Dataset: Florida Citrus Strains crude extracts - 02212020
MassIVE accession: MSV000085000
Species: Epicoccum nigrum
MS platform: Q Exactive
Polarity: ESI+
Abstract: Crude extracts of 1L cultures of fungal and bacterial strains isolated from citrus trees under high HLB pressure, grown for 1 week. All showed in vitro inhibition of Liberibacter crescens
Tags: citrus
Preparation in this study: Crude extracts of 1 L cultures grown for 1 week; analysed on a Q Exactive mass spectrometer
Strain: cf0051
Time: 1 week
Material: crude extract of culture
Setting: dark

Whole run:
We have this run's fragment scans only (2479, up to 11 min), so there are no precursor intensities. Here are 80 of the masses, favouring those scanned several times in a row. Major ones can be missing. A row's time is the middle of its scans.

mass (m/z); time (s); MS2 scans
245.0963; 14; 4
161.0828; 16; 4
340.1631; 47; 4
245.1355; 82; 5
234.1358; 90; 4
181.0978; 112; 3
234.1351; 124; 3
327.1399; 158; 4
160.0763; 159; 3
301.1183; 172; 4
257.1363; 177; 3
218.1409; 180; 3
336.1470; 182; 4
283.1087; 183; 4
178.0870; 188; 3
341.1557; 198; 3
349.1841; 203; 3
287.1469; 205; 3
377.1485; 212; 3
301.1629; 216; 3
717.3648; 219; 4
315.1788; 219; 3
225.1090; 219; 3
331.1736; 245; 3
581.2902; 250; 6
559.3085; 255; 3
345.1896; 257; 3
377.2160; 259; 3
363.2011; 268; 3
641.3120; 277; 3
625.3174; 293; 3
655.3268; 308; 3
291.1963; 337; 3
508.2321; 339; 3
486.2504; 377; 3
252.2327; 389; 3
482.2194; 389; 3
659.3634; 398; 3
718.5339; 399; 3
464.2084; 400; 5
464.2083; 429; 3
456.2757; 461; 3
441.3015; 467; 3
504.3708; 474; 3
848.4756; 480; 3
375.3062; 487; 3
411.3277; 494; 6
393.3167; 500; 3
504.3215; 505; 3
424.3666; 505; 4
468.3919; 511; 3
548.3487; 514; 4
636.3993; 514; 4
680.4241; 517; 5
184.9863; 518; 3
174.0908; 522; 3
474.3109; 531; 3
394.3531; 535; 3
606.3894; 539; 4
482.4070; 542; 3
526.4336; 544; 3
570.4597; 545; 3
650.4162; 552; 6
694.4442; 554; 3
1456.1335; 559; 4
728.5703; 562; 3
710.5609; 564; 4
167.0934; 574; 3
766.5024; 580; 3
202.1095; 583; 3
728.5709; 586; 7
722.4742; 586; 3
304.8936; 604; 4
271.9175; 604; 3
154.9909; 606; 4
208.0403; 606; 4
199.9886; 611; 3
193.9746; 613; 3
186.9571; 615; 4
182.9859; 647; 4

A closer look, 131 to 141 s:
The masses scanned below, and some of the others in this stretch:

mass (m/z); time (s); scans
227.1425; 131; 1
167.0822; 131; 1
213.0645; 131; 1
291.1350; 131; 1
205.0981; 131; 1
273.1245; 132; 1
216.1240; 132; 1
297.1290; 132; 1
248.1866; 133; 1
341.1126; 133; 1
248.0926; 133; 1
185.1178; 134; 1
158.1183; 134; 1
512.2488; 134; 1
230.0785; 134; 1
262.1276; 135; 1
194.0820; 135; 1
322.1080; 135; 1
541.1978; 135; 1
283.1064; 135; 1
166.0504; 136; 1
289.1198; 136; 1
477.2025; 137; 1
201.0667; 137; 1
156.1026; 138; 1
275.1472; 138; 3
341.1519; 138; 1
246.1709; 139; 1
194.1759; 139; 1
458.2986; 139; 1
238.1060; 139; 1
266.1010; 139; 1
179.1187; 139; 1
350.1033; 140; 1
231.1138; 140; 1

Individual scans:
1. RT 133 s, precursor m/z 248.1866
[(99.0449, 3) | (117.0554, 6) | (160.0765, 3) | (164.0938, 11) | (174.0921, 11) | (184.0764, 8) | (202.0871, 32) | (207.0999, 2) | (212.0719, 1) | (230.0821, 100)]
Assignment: Small ions: 164.0938 C7H10N5+, 117.0554 C5H9O3+. No confident formula. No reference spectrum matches.

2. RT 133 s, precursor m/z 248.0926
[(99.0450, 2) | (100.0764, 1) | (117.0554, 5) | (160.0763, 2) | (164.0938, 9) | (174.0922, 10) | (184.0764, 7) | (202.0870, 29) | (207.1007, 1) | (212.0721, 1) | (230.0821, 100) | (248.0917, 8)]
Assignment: Composition C13H14NO4+; not identified further. Confidence 0.99.
Assigned peaks:
m/z 117.0554 C5H9O3+ (C8H5NO lost)
m/z 174.0922 C11H12NO+ (C2H2O3 lost)
m/z 184.0764 C12H10NO+ (CH2O2 + H2O lost)
m/z 202.0870 C12H12NO2+ (CH2O2 lost)
m/z 230.0821 C13H12NO3+ (H2O lost)
m/z 248.0917 C13H14NO4+ precursor

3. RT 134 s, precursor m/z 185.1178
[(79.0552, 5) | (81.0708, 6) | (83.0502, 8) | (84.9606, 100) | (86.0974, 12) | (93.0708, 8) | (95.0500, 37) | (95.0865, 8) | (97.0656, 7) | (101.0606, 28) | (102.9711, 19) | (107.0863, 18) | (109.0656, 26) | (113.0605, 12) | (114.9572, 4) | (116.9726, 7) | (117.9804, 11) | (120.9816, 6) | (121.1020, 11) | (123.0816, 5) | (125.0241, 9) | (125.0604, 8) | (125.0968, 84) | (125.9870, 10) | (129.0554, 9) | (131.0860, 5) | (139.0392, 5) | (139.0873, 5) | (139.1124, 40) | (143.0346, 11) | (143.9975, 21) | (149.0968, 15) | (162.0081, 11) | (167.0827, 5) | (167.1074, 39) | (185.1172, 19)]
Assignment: Precursor loses H2O to 167.1074, 2 H2O to 149.0968, CH2O2 to 139.1124, C2H4O2 to 125.0968. Small ions: 139.1124 C9H15O+, 129.0554 C6H9O3+, 125.0968 C8H13O+, 125.0604 C7H9O2+, 123.0816 C8H11O+, 121.1020 C9H13+, 113.0605 C6H9O2+, 109.0656 C7H9O+, 107.0863 C8H11+, 101.0606 C5H9O2+, 97.0656 C6H9O+, 95.0865 C7H11+, 95.0500 C6H7O+, 93.0708 C7H9+, 83.0502 C5H7O+, 81.0708 C6H9+. No confident formula. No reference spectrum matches.

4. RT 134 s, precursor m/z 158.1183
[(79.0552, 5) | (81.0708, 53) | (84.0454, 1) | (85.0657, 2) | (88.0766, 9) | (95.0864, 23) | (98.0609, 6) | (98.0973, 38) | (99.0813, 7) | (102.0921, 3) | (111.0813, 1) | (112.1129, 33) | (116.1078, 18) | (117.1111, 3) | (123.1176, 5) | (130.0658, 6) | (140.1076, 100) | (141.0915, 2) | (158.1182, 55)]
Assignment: Composition C8H16NO2+; not identified further. Confidence 0.99.
Assigned peaks:
m/z 79.0552 C6H7+
m/z 81.0708 C6H9+ (C2H7NO2 lost)
m/z 95.0864 C7H11+ (CH5NO2 lost)
m/z 99.0813 C6H11O+ (C2H5NO lost)
m/z 158.1182 C8H16NO2+ precursor

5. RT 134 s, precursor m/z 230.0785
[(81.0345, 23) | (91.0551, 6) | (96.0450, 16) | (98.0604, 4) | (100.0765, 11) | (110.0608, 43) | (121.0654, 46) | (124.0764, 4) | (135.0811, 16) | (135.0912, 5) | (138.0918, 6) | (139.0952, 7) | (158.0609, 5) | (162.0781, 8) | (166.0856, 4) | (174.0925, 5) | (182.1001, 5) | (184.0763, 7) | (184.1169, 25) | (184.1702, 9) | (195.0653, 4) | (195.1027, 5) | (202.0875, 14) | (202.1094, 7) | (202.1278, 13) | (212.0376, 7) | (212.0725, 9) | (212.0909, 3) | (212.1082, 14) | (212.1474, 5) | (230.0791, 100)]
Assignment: Small ions: 162.0781 C7H8N5+, 138.0918 C8H12NO+, 135.0811 C9H11O+, 124.0764 C7H10NO+, 121.0654 C8H9O+, 110.0608 C6H8NO+, 100.0765 C5H10NO+, 98.0604 C5H8NO+, 96.0450 C5H6NO+, 91.0551 C7H7+, 81.0345 C5H5O+. No confident formula. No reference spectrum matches.

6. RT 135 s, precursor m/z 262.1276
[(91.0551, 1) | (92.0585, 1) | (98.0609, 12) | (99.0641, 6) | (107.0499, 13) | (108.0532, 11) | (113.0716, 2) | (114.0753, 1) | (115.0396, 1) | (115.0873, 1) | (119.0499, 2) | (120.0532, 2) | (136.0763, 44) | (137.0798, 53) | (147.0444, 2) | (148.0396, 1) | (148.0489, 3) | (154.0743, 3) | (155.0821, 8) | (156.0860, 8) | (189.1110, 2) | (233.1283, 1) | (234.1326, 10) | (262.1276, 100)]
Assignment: Composition C14H17N2O3+; not identified further. Confidence 0.98. Likely class: Carboxylic acids and derivatives. What was isolated is the M+1 isotope of that ion.

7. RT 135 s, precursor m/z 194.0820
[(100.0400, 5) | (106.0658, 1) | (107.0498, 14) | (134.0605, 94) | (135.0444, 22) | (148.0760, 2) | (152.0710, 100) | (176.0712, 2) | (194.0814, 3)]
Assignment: C10H12NO3+; most likely C10H11NO3 as [M+H]+. No structure assigned. Confidence 0.95.
Ranked candidates for C10H11NO3 [M+H]+:
N-[2-(4-Hydroxyphenyl)-2-oxoethyl]acetamide, CC(=O)NCC(=O)c1ccc(O)cc1: 19%
N-acetyl-2-(4-hydroxyphenyl)acetamide, CC(=O)NC(=O)Cc1ccc(O)cc1: 3%
other: 78%
Assigned peaks:
m/z 100.0400 C4H6NO2+ (C6H6O lost)
m/z 107.0498 C7H7O+ (C3H5NO2 lost)
m/z 134.0605 C8H8NO+ (C2H4O2 lost)
m/z 135.0444 C8H7O2+ (C2H5NO lost)
m/z 152.0710 C8H10NO2+ (C2H2O lost)
m/z 194.0814 C10H12NO3+ precursor

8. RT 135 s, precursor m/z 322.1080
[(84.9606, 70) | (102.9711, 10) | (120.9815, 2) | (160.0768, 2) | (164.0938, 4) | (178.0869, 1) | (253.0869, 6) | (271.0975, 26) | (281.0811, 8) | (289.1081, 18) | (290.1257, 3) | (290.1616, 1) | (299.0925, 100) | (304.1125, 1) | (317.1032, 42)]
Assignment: Reads as calcium adduct ion (CaC13H20N3O4+). Confidence 0.53.

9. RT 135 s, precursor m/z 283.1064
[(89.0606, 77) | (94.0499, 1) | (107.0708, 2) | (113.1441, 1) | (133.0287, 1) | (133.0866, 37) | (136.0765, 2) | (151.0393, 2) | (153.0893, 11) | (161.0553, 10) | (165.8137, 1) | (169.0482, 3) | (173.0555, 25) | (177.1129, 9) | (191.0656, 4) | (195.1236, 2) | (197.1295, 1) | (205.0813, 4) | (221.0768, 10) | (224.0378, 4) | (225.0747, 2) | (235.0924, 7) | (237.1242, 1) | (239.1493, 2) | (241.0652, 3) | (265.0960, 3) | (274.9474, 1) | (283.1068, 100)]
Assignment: [M+Na]+ of C14H16N2O3; probably cyclo(tyrosyl-prolyl), O=C1NC(Cc2ccc(O)cc2)C(=O)N2CCCC12 or a near isomer. Confidence 0.79. Likely class: Carboxylic acids and derivatives. Another ion of the same compound would help confirm this.

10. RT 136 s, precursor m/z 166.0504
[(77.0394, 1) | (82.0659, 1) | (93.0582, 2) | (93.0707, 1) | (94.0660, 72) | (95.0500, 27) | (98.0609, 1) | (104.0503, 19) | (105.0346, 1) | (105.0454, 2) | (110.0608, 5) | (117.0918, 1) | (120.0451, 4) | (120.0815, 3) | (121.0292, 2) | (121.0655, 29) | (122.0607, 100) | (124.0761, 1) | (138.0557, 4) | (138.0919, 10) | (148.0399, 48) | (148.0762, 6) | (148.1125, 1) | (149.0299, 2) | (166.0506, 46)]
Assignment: C8H8NO3+; most likely C8H7NO3 as [M+H]+. No structure assigned. Confidence 0.96.
Ranked candidates for C8H7NO3 [M+H]+:
4-formamidobenzoic acid, O=CNc1ccc(C(=O)O)cc1: 21%
other: 79%
Assigned peaks:
m/z 94.0660 C6H8N+ (C2O3 lost)
m/z 95.0500 C6H7O+ (C2HNO2 lost)
m/z 104.0503 C7H6N+ (CH2O3 lost)
m/z 110.0608 C6H8NO+ (C2O2 lost)
m/z 122.0607 C7H8NO+ (CO2 lost)
m/z 148.0399 C8H6NO2+ (H2O lost)
m/z 166.0506 C8H8NO3+ precursor

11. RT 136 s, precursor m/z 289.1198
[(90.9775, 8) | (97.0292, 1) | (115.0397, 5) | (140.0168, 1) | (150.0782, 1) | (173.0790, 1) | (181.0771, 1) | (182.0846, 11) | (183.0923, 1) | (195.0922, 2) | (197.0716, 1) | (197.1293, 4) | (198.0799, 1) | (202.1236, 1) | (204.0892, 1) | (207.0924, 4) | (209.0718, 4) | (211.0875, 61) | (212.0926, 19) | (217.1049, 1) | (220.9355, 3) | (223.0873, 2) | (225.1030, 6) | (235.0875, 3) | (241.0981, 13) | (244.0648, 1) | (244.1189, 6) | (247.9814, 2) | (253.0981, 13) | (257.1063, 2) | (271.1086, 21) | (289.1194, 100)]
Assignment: C15H17N2O4+; most likely C15H16N2O4 as [M+H]+. No structure assigned. Confidence 0.96.
Ranked candidates for C15H16N2O4 [M+H]+:
OCC(O)C(O)C(O)c1nccc2c1[nH]c1ccccc12 (in silico): 16%
other: 84%
Assigned peaks:
m/z 115.0397 C5H7O3+ (C10H10N2O lost)
m/z 182.0846 C12H10N2+•
m/z 195.0922 C13H11N2+ (C2H6O4 lost)
m/z 207.0924 C14H11N2+
m/z 209.0718 C13H9N2O+
m/z 211.0875 C13H11N2O+ (C2H6O3 lost)
m/z 225.1030 C14H13N2O+ (CH2O2 + H2O lost)
m/z 235.0875 C15H11N2O+ (3 H2O lost)
m/z 241.0981 C14H13N2O2+ (CH4O2 lost)
m/z 253.0981 C15H13N2O2+ (2 H2O lost)
m/z 271.1086 C15H15N2O3+ (H2O lost)
m/z 289.1194 C15H17N2O4+ precursor

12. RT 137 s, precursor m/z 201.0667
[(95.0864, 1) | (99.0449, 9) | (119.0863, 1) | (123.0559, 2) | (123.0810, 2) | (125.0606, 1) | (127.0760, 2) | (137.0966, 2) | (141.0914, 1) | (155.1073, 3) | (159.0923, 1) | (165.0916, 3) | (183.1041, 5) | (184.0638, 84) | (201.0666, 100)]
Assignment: C11H9N2O2+; most likely C11H8N2O2 as [M+H]+. No structure assigned. Confidence 0.72.
Assigned peaks:
m/z 184.0638 C11H8N2O+•
m/z 201.0666 C11H9N2O2+ precursor

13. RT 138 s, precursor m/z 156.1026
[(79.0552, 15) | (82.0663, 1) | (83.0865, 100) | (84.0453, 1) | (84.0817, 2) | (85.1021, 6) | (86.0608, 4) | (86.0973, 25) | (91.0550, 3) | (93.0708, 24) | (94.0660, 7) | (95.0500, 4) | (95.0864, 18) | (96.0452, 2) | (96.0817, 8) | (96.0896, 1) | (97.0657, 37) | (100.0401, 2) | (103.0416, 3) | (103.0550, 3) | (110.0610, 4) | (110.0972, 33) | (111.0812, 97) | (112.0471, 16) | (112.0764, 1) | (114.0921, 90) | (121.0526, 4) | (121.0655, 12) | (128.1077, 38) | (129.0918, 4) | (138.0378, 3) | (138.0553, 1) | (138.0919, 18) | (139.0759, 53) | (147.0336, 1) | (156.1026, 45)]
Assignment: Composition C8H14NO2+; not identified further. Confidence 1.00.
Assigned peaks:
m/z 79.0552 C6H7+ (C2H7NO2 lost)
m/z 83.0865 C6H11+ (C2H3NO2 lost)
m/z 85.1021 C6H13+ (C2HNO2 lost)
m/z 86.0608 C4H8NO+ (C4H6O lost)
m/z 86.0973 C5H12N+ (C3H2O2 lost)
m/z 93.0708 C7H9+ (CH5NO2 lost)
m/z 94.0660 C6H8N+ (C2H6O2 lost)
m/z 95.0864 C7H11+ (CH3NO2 lost)
m/z 96.0817 C6H10N+ (C2H4O2 lost)
m/z 97.0657 C6H9O+ (C2H5NO lost)
m/z 110.0610 C6H8NO+ (C2H6O lost)
m/z 110.0972 C7H12N+ (CH2O2 lost)
m/z 111.0812 C7H11O+ (CH3NO lost)
m/z 114.0921 C6H12NO+ (C2H2O lost)
m/z 121.0655 C8H9O+ (H2O + NH3 lost)
m/z 128.1077 C7H14NO+ (CO lost)
m/z 129.0918 C7H13O2+ (HCN lost)
m/z 138.0919 C8H12NO+ (H2O lost)
m/z 139.0759 C8H11O2+ (NH3 lost)
m/z 156.1026 C8H14NO2+ precursor

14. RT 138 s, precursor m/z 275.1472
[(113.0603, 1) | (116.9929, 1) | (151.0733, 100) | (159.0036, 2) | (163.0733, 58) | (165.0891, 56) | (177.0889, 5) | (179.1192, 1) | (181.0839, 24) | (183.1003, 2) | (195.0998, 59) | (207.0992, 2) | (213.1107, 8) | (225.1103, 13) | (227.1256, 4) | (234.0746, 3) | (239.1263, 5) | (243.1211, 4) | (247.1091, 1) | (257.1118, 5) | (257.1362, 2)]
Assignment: Ion formula probably C9H19N6O4+. Confidence 0.61.
Ranked candidates for C9H18N6O4 [M+H]+:
COCN(CO)c1nc(N)nc(N(CO)COC)n1 (in silico): 9%
COCN(COC)c1nc(N)nc(N(CO)CO)n1: 7%
COCNc1nc(NCOC)nc(N(CO)CO)n1: 4%
other: 80%
Assigned peaks:
m/z 163.0733 C6H7N6+
m/z 165.0891 C6H9N6+
m/z 181.0839 C6H9N6O+
m/z 195.0998 C7H11N6O+
m/z 213.1107 C7H13N6O2+ (C2H6O2 lost)
m/z 225.1103 C8H13N6O2+
m/z 239.1263 C9H15N6O2+ (2 H2O lost)

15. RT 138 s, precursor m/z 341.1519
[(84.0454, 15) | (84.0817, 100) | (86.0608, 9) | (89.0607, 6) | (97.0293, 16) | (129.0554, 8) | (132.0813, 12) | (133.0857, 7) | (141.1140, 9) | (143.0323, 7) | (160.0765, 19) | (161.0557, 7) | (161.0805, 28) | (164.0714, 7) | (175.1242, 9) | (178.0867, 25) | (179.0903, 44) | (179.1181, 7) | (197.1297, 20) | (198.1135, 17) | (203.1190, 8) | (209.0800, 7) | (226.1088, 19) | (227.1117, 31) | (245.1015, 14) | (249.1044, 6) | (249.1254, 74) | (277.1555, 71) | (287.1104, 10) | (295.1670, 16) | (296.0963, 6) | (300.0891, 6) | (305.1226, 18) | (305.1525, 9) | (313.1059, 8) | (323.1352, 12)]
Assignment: Small ions: 141.1140 C6H13N4+, 132.0813 C9H10N+, 129.0554 C6H9O3+, 97.0293 C5H5O2+, 89.0607 C4H9O2+, 86.0608 C4H8NO+, 84.0817 C5H10N+, 84.0454 C4H6NO+. Often a marker: 84.0817 (lysine or pipecolate immonium), 84.0454 (glutamate or glutamine fragment); isomers are possible. No confident formula. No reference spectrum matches.

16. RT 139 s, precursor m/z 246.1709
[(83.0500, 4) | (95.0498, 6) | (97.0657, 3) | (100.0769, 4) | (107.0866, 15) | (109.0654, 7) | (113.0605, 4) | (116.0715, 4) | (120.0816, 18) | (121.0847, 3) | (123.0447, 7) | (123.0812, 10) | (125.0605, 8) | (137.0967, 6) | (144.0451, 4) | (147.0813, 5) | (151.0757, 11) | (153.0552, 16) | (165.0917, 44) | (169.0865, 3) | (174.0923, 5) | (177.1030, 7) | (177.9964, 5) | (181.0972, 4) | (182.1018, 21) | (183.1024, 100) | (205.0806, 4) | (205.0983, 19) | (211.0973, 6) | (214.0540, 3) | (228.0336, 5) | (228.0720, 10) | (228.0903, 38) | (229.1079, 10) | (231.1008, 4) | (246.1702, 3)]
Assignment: Composition C12H24NO4+; not identified further. Confidence 0.96.
Assigned peaks:
m/z 95.0498 C6H7O+
m/z 107.0866 C8H11+
m/z 109.0654 C7H9O+
m/z 113.0605 C6H9O2+ (C6H15NO2 lost)
m/z 120.0816 C8H10N+
m/z 123.0447 C7H7O2+
m/z 123.0812 C8H11O+
m/z 125.0605 C7H9O2+
m/z 137.0967 C9H13O+
m/z 147.0813 C10H11O+
m/z 151.0757 C9H11O2+
m/z 165.0917 C10H13O2+
m/z 183.1024 C10H15O3+
m/z 246.1702 C12H24NO4+ precursor

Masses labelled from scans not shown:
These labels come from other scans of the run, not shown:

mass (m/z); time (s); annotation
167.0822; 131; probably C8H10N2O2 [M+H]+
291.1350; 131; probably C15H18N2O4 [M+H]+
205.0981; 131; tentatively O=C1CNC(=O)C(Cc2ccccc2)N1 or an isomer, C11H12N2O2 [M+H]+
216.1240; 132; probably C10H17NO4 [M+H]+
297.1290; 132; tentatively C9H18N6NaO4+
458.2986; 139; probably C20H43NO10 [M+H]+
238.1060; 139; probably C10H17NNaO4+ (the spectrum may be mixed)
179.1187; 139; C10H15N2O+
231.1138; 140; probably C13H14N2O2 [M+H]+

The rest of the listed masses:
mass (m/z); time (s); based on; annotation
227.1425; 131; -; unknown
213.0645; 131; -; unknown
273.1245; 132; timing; probably [M+H-H2O]+ of the molecule that gives 291.1350 (C15H18N2O4)
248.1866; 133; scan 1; unknown
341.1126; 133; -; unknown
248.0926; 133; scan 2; C13H14NO4+
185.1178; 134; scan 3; unknown
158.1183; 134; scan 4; C8H16NO2+
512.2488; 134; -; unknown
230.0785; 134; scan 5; unknown
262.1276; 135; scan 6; perhaps an isotope peak of C14H17N2O3+
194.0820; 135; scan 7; probably C10H11NO3 [M+H]+
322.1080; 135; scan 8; probably a calcium adduct ion
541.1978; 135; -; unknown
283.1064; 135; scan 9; likely cyclo(tyrosyl-prolyl) or an isomer, C14H16N2O3 [M+Na]+
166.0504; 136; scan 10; probably C8H7NO3 [M+H]+
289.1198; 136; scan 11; probably C15H16N2O4 [M+H]+
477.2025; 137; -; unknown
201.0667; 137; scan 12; probably C11H8N2O2 [M+H]+
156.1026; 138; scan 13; C8H14NO2+
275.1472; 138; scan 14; tentatively C9H19N6O4+
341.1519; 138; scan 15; unknown
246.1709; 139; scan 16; C12H24NO4+
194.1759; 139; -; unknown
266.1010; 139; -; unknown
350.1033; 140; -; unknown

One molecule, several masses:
- At 131 s, 2 masses probably come from one molecule, C15H18N2O4: 291.1350 [M+H]+ and 273.1245 [M+H-H2O]+.